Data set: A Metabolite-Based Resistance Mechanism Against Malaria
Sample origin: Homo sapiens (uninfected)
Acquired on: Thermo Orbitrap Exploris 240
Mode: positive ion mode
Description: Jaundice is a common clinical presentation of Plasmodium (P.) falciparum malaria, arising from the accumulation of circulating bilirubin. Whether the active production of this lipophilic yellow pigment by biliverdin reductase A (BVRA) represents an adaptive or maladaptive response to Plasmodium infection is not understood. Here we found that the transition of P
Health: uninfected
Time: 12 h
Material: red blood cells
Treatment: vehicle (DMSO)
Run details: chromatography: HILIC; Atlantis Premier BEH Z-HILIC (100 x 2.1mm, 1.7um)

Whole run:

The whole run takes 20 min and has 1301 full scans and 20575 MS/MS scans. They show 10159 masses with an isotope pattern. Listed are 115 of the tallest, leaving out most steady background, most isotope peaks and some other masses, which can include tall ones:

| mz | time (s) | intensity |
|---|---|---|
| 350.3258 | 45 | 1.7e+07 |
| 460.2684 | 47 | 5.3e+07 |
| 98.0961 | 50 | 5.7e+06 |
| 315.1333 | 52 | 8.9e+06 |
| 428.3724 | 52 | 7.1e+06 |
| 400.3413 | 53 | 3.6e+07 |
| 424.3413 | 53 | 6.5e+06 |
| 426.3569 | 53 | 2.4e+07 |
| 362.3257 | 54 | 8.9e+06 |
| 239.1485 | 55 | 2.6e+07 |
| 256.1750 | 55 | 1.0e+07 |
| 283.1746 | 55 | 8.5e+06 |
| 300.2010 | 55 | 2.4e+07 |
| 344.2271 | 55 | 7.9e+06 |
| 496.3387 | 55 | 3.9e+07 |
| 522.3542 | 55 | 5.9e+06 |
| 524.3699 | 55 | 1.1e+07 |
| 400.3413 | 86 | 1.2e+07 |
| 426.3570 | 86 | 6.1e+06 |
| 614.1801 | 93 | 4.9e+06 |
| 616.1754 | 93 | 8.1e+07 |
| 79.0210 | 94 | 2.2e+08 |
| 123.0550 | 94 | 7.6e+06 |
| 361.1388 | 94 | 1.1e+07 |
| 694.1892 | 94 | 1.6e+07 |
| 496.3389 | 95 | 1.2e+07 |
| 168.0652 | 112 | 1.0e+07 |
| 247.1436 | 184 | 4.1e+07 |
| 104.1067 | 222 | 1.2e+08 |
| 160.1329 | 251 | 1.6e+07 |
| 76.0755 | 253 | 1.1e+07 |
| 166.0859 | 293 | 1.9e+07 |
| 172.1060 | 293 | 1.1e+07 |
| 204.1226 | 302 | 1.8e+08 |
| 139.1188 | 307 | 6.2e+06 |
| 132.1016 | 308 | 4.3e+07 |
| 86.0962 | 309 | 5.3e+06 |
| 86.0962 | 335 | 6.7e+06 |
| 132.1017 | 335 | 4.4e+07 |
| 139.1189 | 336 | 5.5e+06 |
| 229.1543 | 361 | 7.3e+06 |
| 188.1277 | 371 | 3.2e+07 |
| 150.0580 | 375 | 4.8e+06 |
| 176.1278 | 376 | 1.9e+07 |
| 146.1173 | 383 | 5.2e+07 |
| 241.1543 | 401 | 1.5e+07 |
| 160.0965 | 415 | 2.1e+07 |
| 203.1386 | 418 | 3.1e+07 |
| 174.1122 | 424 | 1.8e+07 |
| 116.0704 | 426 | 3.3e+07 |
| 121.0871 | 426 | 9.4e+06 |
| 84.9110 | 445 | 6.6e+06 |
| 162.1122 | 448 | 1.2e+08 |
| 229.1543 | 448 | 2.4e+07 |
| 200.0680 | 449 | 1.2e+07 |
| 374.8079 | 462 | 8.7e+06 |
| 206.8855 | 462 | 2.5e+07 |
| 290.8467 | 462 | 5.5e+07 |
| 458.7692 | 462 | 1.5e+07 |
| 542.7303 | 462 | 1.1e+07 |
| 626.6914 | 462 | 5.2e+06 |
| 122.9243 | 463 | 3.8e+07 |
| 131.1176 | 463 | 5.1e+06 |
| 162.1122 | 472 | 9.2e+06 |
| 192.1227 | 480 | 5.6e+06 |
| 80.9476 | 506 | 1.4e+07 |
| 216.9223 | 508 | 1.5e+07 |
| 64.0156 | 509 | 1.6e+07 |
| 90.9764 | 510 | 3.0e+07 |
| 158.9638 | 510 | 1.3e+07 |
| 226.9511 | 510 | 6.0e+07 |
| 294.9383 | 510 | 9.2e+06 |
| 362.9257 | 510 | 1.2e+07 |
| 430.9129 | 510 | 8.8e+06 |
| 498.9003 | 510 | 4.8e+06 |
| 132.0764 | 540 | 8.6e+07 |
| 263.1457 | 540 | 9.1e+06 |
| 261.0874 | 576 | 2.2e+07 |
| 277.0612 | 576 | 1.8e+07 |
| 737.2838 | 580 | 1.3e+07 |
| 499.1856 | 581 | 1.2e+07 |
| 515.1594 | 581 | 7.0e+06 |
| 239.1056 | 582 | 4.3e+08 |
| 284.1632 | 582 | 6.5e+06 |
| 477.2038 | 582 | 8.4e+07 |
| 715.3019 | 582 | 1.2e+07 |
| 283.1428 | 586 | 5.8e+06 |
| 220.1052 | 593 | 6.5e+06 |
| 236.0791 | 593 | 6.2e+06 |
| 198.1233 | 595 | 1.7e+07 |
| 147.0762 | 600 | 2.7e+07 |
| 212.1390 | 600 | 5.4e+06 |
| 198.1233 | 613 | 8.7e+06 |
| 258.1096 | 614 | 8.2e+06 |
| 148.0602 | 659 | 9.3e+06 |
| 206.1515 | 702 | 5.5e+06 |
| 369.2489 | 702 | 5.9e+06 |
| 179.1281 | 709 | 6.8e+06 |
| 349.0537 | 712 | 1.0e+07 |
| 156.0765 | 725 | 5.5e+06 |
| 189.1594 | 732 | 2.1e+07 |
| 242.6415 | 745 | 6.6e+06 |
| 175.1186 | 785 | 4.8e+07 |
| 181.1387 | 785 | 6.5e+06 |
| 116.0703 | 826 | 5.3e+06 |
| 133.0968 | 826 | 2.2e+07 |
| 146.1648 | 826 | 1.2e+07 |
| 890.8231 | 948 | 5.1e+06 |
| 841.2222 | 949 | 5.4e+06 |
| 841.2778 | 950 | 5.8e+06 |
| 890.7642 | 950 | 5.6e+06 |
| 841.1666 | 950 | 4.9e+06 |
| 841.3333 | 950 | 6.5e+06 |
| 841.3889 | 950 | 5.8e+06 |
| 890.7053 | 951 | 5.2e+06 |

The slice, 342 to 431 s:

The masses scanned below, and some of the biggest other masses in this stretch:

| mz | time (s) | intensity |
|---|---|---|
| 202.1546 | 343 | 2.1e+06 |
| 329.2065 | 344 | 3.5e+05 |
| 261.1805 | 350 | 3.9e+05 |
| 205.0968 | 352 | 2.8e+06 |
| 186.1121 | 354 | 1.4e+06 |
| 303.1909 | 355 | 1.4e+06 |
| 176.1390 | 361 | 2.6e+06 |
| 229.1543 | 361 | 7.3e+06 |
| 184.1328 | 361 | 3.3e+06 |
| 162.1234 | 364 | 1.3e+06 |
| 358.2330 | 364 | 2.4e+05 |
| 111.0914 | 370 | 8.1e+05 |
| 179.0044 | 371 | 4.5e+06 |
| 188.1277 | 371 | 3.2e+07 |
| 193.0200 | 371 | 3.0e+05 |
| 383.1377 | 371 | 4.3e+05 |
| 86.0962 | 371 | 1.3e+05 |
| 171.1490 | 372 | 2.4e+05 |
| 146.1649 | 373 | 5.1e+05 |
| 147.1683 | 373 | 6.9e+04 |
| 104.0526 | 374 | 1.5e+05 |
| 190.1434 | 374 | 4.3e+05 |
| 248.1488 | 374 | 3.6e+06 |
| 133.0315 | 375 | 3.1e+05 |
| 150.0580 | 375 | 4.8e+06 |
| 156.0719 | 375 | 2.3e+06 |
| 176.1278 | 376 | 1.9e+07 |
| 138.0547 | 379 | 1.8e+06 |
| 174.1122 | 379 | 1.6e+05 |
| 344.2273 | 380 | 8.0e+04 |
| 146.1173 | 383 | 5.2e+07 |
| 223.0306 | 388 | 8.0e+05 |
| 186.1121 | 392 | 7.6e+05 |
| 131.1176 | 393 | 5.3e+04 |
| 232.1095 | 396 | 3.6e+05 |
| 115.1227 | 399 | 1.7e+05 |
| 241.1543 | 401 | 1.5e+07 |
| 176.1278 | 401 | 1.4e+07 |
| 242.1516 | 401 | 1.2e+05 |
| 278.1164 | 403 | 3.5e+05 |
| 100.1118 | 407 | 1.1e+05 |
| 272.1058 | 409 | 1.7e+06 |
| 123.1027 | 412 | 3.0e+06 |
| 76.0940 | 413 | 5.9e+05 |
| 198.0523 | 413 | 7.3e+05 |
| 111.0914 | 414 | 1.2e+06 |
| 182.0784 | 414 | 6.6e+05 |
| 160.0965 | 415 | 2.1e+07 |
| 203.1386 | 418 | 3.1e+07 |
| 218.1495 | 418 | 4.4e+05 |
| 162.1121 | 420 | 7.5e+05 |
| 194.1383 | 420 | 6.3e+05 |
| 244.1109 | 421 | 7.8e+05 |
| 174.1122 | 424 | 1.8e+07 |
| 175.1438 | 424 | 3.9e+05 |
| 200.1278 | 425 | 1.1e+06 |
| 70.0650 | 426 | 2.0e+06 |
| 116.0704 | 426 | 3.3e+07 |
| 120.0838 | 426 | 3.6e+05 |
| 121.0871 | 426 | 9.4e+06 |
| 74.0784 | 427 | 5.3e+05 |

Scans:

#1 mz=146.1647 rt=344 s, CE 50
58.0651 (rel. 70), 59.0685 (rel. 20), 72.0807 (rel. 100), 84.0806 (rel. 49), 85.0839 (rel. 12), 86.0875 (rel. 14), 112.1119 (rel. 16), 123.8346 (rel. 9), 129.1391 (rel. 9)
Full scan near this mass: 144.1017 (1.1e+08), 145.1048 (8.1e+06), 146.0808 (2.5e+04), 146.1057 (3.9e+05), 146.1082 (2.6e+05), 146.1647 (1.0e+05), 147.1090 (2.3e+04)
spermidine, C7H19N3, [M+H]+, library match (level 2). SMILES NCCCCNCCCN.
Annotated peaks:
58.0651: C3H8N+
72.0807: C4H10N+ (*CCCCN)
129.1391: C7H17N2+

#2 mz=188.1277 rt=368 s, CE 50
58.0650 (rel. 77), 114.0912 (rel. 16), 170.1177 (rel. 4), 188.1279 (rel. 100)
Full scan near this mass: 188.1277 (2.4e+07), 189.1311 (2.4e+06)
The ion is C9H18NO3+.
Annotated peaks:
58.0650: C3H8N+
114.0912: C6H12NO+
170.1177: C9H16NO2+
188.1279: C9H18NO3+ precursor

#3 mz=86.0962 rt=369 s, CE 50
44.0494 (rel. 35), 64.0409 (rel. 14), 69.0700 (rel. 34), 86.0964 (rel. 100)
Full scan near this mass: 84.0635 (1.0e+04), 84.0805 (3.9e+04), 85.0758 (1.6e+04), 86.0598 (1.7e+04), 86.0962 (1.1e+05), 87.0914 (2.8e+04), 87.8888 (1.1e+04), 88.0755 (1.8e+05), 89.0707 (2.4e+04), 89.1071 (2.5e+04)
The ion is C5H12N+. May be an in-source fragment.
Annotated peaks:
44.0494: C2H6N+
69.0700: C5H9+
86.0964: C5H12N+ precursor

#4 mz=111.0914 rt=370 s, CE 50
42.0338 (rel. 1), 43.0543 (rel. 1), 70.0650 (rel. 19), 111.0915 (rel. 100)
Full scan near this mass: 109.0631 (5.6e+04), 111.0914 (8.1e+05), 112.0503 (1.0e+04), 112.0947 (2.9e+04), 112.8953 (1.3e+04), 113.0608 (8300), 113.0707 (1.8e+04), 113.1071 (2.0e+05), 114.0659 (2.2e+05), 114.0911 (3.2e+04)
The ion is C6H11N2+.
Annotated peaks:
42.0338: C2H4N+
43.0543: C3H7+
70.0650: C4H8N+
111.0915: C6H11N2+ precursor

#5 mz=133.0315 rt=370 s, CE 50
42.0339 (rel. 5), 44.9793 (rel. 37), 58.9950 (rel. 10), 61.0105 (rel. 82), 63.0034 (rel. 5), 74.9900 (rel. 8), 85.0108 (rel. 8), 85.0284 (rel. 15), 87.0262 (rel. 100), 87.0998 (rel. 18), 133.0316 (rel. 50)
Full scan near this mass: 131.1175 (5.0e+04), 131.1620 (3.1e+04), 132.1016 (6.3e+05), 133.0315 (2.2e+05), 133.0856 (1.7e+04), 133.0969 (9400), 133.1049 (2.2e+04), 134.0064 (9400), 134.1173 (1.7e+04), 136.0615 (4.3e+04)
The ion is C5H9O2S+.
Annotated peaks:
44.9793: CHS+
58.9950: C2H3S+
61.0105: C2H5S+
74.9900: C2H3OS+
85.0108: C4H5S+
85.0284: C4H5O2+
87.0262: C4H7S+
133.0316: C5H9O2S+ precursor

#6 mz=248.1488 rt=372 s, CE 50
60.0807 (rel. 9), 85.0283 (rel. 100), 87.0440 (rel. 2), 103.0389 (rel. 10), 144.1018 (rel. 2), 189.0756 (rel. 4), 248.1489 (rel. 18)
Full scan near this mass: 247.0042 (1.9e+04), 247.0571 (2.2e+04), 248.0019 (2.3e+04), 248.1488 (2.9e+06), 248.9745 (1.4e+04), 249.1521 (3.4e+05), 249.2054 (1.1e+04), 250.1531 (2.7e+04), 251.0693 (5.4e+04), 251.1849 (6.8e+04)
C11H21NO5, seen as [M+H]+: CAR 4:0;O. The places of the oxygens and of any double bond are not determined.
Annotated peaks:
60.0807: C3H10N+
85.0283: C4H5O2+
103.0389: C4H7O3+
144.1018: C7H14NO2+
189.0756: C8H13O5+
248.1489: C11H22NO5+ precursor

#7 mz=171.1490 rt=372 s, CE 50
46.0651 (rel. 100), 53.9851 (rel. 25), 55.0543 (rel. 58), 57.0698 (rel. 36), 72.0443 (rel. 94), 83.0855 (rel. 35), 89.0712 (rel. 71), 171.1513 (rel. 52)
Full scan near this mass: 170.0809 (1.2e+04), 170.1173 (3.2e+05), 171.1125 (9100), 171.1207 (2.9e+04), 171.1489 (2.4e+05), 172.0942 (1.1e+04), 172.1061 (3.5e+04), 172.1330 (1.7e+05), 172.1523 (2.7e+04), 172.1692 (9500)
Tentative: 1-Cyclohexyl-3-ethylurea (C9H18N2O, [M+H]+), CCNC(=O)NC1CCCCC1, or a close isomer.
Annotated peaks:
46.0651: C2H8N+
55.0543: C4H7+
72.0443: C3H6NO+
83.0855: C6H11+
89.0712: C3H9N2O+

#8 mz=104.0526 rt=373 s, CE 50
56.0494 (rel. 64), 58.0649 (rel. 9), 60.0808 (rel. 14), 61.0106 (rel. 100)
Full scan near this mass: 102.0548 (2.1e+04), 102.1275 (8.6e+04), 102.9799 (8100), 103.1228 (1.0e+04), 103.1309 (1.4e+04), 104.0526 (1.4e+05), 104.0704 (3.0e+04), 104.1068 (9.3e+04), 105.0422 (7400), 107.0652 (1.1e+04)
Ion C4H10NS+, likely [M+H]+ of C4H9NS; structure open.
Annotated peaks:
56.0494: C3H6N+
58.0649: C3H8N+
60.0808: C3H10N+
61.0106: C2H5S+
Possible structures for C4H9NS [M+H]+ (probability):
0.17 CSCCC=N (in silico)
0.10 1-(methylsulfanylmethyl)aziridine, CSCN1CC1
0.05 N-(methylsulfanylmethyl)ethenamine, C=CNCSC
0.68 none of these

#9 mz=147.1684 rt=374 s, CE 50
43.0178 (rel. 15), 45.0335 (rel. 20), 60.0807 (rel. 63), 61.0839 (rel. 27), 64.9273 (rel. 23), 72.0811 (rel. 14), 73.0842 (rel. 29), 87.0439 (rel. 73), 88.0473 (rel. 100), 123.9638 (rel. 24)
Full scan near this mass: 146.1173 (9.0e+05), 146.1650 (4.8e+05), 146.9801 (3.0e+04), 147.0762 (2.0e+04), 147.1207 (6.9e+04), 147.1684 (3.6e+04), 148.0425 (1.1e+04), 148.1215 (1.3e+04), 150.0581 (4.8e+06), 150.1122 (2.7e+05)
The ion is C7H20N3+. The selected precursor is its M+1 isotope peak. The spectrum may be mixed.

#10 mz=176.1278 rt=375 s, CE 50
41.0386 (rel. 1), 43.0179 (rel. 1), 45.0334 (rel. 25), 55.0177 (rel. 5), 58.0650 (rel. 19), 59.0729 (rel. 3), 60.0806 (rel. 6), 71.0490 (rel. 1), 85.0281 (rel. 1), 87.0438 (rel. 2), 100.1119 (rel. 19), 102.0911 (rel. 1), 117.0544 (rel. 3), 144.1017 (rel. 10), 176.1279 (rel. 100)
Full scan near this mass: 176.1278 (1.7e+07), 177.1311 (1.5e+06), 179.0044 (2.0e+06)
The ion is C8H18NO3+.
Annotated peaks:
45.0334: C2H5O+
55.0177: C3H3O+
58.0650: C3H8N+
60.0806: C3H10N+
85.0281: C4H5O2+
87.0438: C4H7O2+
100.1119: C6H14N+
117.0544: C5H9O3+
144.1017: C7H14NO2+
176.1279: C8H18NO3+ precursor

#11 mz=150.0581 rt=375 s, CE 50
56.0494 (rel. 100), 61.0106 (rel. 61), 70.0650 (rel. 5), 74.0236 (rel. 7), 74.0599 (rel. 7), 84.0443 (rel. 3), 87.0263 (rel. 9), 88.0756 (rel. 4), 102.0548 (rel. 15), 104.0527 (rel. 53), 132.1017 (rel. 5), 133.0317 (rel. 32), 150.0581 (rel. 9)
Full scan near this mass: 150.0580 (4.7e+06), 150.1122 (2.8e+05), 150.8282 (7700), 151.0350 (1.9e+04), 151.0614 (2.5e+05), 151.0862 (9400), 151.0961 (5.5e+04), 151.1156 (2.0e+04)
Putatively Methionine (C5H11NO2S, [M+H]+): C(N)(CCSC)C(=O)O.
Annotated peaks:
56.0494: C3H6N+
61.0106: C2H5S+
74.0236: C2H4NO2+
74.0599: C3H8NO+
84.0443: C4H6NO+
87.0263: C4H7S+
102.0548: C4H8NO2+
104.0527: C4H10NS+
133.0317: C5H9O2S+
150.0581: C5H12NO2S+ precursor

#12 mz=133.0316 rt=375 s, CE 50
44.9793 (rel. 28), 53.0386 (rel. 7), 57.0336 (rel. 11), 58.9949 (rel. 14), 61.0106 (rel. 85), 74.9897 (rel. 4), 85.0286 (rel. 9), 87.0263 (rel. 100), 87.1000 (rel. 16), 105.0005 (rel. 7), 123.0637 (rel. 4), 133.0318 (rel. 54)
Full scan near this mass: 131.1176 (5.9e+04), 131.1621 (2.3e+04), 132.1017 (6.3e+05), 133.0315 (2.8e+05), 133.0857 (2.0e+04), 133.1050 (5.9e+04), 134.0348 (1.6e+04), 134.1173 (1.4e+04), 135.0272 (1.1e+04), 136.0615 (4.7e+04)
Comes out with scan 11, and together they fit one molecule, C5H11NO2S, as [M+H]+ there and [M+H-NH3]+ here. That would make the ion C5H9O2S+.
Annotated peaks:
44.9793: CHS+
53.0386: C4H5+
57.0336: C3H5O+
58.9949: C2H3S+
61.0106: C2H5S+
74.9897: C2H3OS+
85.0286: C4H5O2+
87.0263: C4H7S+
105.0005: C3H5O2S+
133.0318: C5H9O2S+ precursor

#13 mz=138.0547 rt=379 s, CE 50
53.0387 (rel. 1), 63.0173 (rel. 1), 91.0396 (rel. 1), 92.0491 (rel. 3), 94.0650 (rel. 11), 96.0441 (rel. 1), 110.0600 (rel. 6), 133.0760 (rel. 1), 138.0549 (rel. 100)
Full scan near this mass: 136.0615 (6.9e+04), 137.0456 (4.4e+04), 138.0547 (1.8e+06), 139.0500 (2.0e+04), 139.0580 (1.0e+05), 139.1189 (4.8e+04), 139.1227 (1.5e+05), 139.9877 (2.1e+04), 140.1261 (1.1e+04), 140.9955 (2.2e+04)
The ion is C7H8NO2+.
Annotated peaks:
53.0387: C4H5+
92.0491: C6H6N+
94.0650: C6H8N+
96.0441: C5H6NO+
110.0600: C6H8NO+
138.0549: C7H8NO2+ precursor

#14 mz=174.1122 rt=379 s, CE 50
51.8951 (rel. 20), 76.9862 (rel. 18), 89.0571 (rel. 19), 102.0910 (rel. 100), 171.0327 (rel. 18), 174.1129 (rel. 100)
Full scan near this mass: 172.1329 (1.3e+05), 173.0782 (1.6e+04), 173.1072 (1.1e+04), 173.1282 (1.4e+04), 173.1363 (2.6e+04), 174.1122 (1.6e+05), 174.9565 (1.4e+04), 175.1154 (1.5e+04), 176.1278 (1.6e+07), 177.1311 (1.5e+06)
The ion is C8H16NO3+.
Annotated peaks:
102.0910: C5H12NO+
174.1129: C8H16NO3+ precursor

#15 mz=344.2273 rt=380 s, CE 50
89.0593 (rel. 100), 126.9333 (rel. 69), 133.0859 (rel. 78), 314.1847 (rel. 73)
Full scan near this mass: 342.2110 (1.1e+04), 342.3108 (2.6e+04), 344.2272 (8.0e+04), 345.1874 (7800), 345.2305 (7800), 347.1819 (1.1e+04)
Best structure, with high confidence: heptaethylene glycol, OCCOCCOCCOCCOCCOCCOCCO (C14H30O8, [M+NH4]+).
Annotated peaks:
89.0593: C4H9O2+ (*CCOCCO)
133.0859: C6H13O3+ (*CCOCCOCCO)
Possible structures for C14H30O8 [M+NH4]+ (probability):
0.95 heptaethylene glycol, OCCOCCOCCOCCOCCOCCOCCO
0.05 none of these

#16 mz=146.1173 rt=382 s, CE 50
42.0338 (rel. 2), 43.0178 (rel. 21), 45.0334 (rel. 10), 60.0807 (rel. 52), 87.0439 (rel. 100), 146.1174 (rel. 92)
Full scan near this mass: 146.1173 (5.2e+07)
The ion is C7H16NO2+.
Annotated peaks:
43.0178: C2H3O+
45.0334: C2H5O+
60.0807: C3H10N+
87.0439: C4H7O2+
146.1174: C7H16NO2+ precursor

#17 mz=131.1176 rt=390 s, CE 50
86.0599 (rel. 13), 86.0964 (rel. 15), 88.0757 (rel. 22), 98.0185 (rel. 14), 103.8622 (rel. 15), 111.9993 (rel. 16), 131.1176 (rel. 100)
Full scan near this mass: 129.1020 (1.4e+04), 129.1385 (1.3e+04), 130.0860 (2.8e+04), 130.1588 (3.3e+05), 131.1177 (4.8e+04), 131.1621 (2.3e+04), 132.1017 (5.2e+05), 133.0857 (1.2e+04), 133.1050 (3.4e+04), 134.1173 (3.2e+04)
The ion is C6H15N2O+.
Annotated peaks:
86.0599: C4H8NO+
86.0964: C5H12N+
88.0757: C4H10NO+
131.1176: C6H15N2O+ precursor

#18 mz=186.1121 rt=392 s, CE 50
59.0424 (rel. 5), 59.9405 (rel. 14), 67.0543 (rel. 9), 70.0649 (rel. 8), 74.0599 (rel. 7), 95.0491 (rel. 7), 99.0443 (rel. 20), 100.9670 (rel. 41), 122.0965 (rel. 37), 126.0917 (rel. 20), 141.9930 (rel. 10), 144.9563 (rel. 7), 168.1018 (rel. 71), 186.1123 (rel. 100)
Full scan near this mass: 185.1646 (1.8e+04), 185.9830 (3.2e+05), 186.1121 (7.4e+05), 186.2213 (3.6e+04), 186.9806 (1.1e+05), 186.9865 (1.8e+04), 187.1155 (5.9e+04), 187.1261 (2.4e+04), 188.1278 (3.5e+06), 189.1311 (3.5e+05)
Ion C9H16NO3+, likely [M+H]+ of C9H15NO3; structure open.
Annotated peaks:
67.0543: C5H7+
70.0649: C4H8N+
74.0599: C3H8NO+
95.0491: C6H7O+
99.0443: C5H7O2+
122.0965: C8H12N+
126.0917: C7H12NO+
168.1018: C9H14NO2+
186.1123: C9H16NO3+ precursor
Possible structures for C9H15NO3 [M+H]+ (probability):
0.23 CC1(O)CN2CCCC2C1C(=O)O
0.04 Otonecine, CN1CC=C(CO)C(=O)C(O)CC1
0.73 none of these

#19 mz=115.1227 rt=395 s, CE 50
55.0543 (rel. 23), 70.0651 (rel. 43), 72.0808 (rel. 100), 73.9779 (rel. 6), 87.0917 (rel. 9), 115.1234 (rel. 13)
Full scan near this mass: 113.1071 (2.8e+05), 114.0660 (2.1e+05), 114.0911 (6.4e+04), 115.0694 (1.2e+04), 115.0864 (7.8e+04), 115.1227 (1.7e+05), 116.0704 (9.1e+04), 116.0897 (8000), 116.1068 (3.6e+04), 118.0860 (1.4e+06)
Ion C6H15N2+, likely [M+H]+ of C6H14N2; structure open.
Annotated peaks:
55.0543: C4H7+
70.0651: C4H8N+
72.0808: C4H10N+
87.0917: C4H11N2+
115.1234: C6H15N2+ precursor
Possible structures for C6H14N2 [M+H]+ (probability):
0.05 2,4,5-trimethylimidazolidine, CC1NC(C)C(C)N1
0.04 2-methyl-1,3-diazepane, CC1NCCCCN1
0.04 N'-ethenylbutane-1,4-diamine, C=CNCCCCN
0.03 2-(aziridin-1-yl)-2-methylpropan-1-amine, CC(C)(CN)N1CC1
0.84 none of these

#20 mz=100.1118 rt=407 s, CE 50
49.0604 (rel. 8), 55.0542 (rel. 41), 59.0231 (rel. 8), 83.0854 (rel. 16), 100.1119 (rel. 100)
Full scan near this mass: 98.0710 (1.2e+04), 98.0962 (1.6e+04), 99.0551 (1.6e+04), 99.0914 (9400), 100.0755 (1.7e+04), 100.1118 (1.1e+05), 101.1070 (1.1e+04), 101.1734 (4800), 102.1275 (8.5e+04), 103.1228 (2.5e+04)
The ion is C6H14N+.
Annotated peaks:
55.0542: C4H7+
83.0854: C6H11+
100.1119: C6H14N+ precursor

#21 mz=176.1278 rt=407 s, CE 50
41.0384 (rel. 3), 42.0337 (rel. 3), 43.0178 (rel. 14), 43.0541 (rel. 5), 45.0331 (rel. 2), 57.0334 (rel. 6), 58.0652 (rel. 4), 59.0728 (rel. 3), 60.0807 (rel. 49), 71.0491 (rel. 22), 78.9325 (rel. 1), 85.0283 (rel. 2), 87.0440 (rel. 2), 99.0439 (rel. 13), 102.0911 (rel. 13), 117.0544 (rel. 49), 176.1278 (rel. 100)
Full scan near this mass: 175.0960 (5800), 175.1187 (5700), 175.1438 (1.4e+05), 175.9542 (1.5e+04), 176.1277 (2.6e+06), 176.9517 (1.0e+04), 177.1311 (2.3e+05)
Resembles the [M+H]+ spectrum of Carnitine (C[N+](C)(C)CC(O)CC(=O)[O-], m/z 162.1125); the precursor differs by +CH2. 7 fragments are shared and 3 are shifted. Ion C8H18NO3+, neutral C8H17NO3. Most simply one more CH2 (methylated form or homolog), position undetermined.
Annotated peaks:
41.0384: C3H5+
43.0178: C2H3O+
43.0541: C3H7+
57.0334: C3H5O+
58.0652: C3H8N+
60.0807: C3H10N+
71.0491: C4H7O+
85.0283: C4H5O2+
99.0439: C5H7O2+
102.0911: C5H12NO+
117.0544: C5H9O3+
176.1278: C8H18NO3+ precursor

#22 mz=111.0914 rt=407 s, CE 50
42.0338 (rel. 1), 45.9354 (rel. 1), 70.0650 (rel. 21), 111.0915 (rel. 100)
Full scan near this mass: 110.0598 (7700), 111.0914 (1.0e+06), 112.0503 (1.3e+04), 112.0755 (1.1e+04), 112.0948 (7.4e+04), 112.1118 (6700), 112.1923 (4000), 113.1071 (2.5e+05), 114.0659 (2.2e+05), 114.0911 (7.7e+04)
The ion is C6H11N2+.
Annotated peaks:
42.0338: C2H4N+
70.0650: C4H8N+
111.0915: C6H11N2+ precursor

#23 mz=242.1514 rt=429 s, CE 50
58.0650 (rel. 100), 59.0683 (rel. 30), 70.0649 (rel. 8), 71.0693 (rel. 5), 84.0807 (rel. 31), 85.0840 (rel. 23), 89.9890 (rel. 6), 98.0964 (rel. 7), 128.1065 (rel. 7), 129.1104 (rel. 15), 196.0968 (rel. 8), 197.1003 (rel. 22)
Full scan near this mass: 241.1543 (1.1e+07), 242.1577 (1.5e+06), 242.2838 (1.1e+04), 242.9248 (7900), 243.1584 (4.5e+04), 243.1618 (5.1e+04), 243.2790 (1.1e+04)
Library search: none. Formula: undetermined. Small ions: 128.1065 C7H14NO+, 98.0964 C6H12N+, 84.0807 C5H10N+, 70.0649 C4H8N+, 58.0650 C3H8N+. The spectrum may be mixed.

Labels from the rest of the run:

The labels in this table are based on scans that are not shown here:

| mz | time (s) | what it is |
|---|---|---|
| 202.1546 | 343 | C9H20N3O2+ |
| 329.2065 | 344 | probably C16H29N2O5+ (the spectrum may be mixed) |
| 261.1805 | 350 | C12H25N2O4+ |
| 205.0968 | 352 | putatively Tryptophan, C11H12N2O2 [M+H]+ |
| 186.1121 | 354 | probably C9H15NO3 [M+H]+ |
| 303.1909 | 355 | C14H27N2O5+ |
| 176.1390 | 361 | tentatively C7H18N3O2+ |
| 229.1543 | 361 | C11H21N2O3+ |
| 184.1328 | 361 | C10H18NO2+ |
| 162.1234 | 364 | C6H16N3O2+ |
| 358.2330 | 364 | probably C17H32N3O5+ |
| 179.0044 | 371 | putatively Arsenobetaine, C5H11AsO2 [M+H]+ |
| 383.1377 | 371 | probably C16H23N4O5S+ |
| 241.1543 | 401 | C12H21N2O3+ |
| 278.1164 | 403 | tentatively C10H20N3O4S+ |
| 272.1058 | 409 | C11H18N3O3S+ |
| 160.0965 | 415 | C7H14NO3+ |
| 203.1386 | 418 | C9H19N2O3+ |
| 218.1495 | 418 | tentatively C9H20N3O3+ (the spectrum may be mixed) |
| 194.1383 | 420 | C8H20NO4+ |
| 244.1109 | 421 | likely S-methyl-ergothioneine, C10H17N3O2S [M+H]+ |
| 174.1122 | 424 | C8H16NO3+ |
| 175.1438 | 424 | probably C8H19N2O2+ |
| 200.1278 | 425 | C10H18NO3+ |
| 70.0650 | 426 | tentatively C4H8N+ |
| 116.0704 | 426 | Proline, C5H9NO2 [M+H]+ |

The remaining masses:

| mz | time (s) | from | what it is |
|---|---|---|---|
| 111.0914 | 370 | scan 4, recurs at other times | C6H11N2+ (perhaps background, or a peak's tail) |
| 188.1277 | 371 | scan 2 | C9H18NO3+ |
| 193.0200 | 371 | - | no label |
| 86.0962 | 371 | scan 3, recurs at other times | C5H12N+ (perhaps background, or a peak's tail) |
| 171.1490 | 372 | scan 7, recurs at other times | tentatively 1-Cyclohexyl-3-ethylurea or an isomer, C9H18N2O [M+H]+ (perhaps background, or a peak's tail) |
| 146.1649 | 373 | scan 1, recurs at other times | putatively spermidine, C7H19N3 [M+H]+ (perhaps background, or a peak's tail) |
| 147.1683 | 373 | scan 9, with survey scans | probably an isotope peak of 146.1649 |
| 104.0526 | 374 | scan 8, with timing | C4H10NS+, probably an in-source fragment of the molecule that gives 150.0580 (putatively Methionine) |
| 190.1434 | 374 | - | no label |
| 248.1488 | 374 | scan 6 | putatively CAR 4:0;O, C11H21NO5 [M+H]+ |
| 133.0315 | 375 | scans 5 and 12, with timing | probably [M+H-NH3]+ of the molecule that gives 150.0580 (putatively Methionine) |
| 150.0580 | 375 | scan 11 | putatively Methionine, C5H11NO2S [M+H]+ |
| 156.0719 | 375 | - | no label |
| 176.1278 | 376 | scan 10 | C8H18NO3+ |
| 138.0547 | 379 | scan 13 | C7H8NO2+ |
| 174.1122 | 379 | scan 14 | C8H16NO3+ |
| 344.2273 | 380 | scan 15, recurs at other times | heptaethylene glycol, C14H30O8 [M+NH4]+, usually a lab contaminant (perhaps background, or a peak's tail) |
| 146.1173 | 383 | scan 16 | C7H16NO2+ |
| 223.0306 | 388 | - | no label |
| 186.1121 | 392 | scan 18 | probably C9H15NO3 [M+H]+ |
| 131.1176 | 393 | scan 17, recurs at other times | C6H15N2O+ (perhaps background, or a peak's tail) |
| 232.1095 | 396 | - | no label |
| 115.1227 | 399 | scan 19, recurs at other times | probably C6H14N2 [M+H]+ (perhaps background, or a peak's tail) |
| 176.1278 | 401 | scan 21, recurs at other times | probably C8H17NO3 [M+H]+ (perhaps background, or a peak's tail) |
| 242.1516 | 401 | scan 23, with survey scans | probably an isotope peak of 241.1543 |
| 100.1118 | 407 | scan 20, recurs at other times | C6H14N+ (perhaps background, or a peak's tail) |
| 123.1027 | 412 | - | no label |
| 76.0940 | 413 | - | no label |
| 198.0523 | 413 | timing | probably [M+K]+ of the molecule that gives 160.0965 (C7H13NO3) |
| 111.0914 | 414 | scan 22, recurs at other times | C6H11N2+ (perhaps background, or a peak's tail) |
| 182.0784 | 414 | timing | probably [M+Na]+ of the molecule that gives 160.0965 (C7H13NO3) |
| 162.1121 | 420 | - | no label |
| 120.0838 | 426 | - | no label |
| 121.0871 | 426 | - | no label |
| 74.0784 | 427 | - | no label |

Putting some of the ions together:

- At 375 s, 3 masses probably come from one molecule, putatively Methionine (C5H11NO2S): 150.0580 [M+H]+, 133.0315 [M+H-NH3]+ and 104.0526 fragment.
- At 415 s, 3 masses probably come from one molecule, C7H13NO3: 160.0965 [M+H]+, 182.0784 [M+Na]+ and 198.0523 [M+K]+.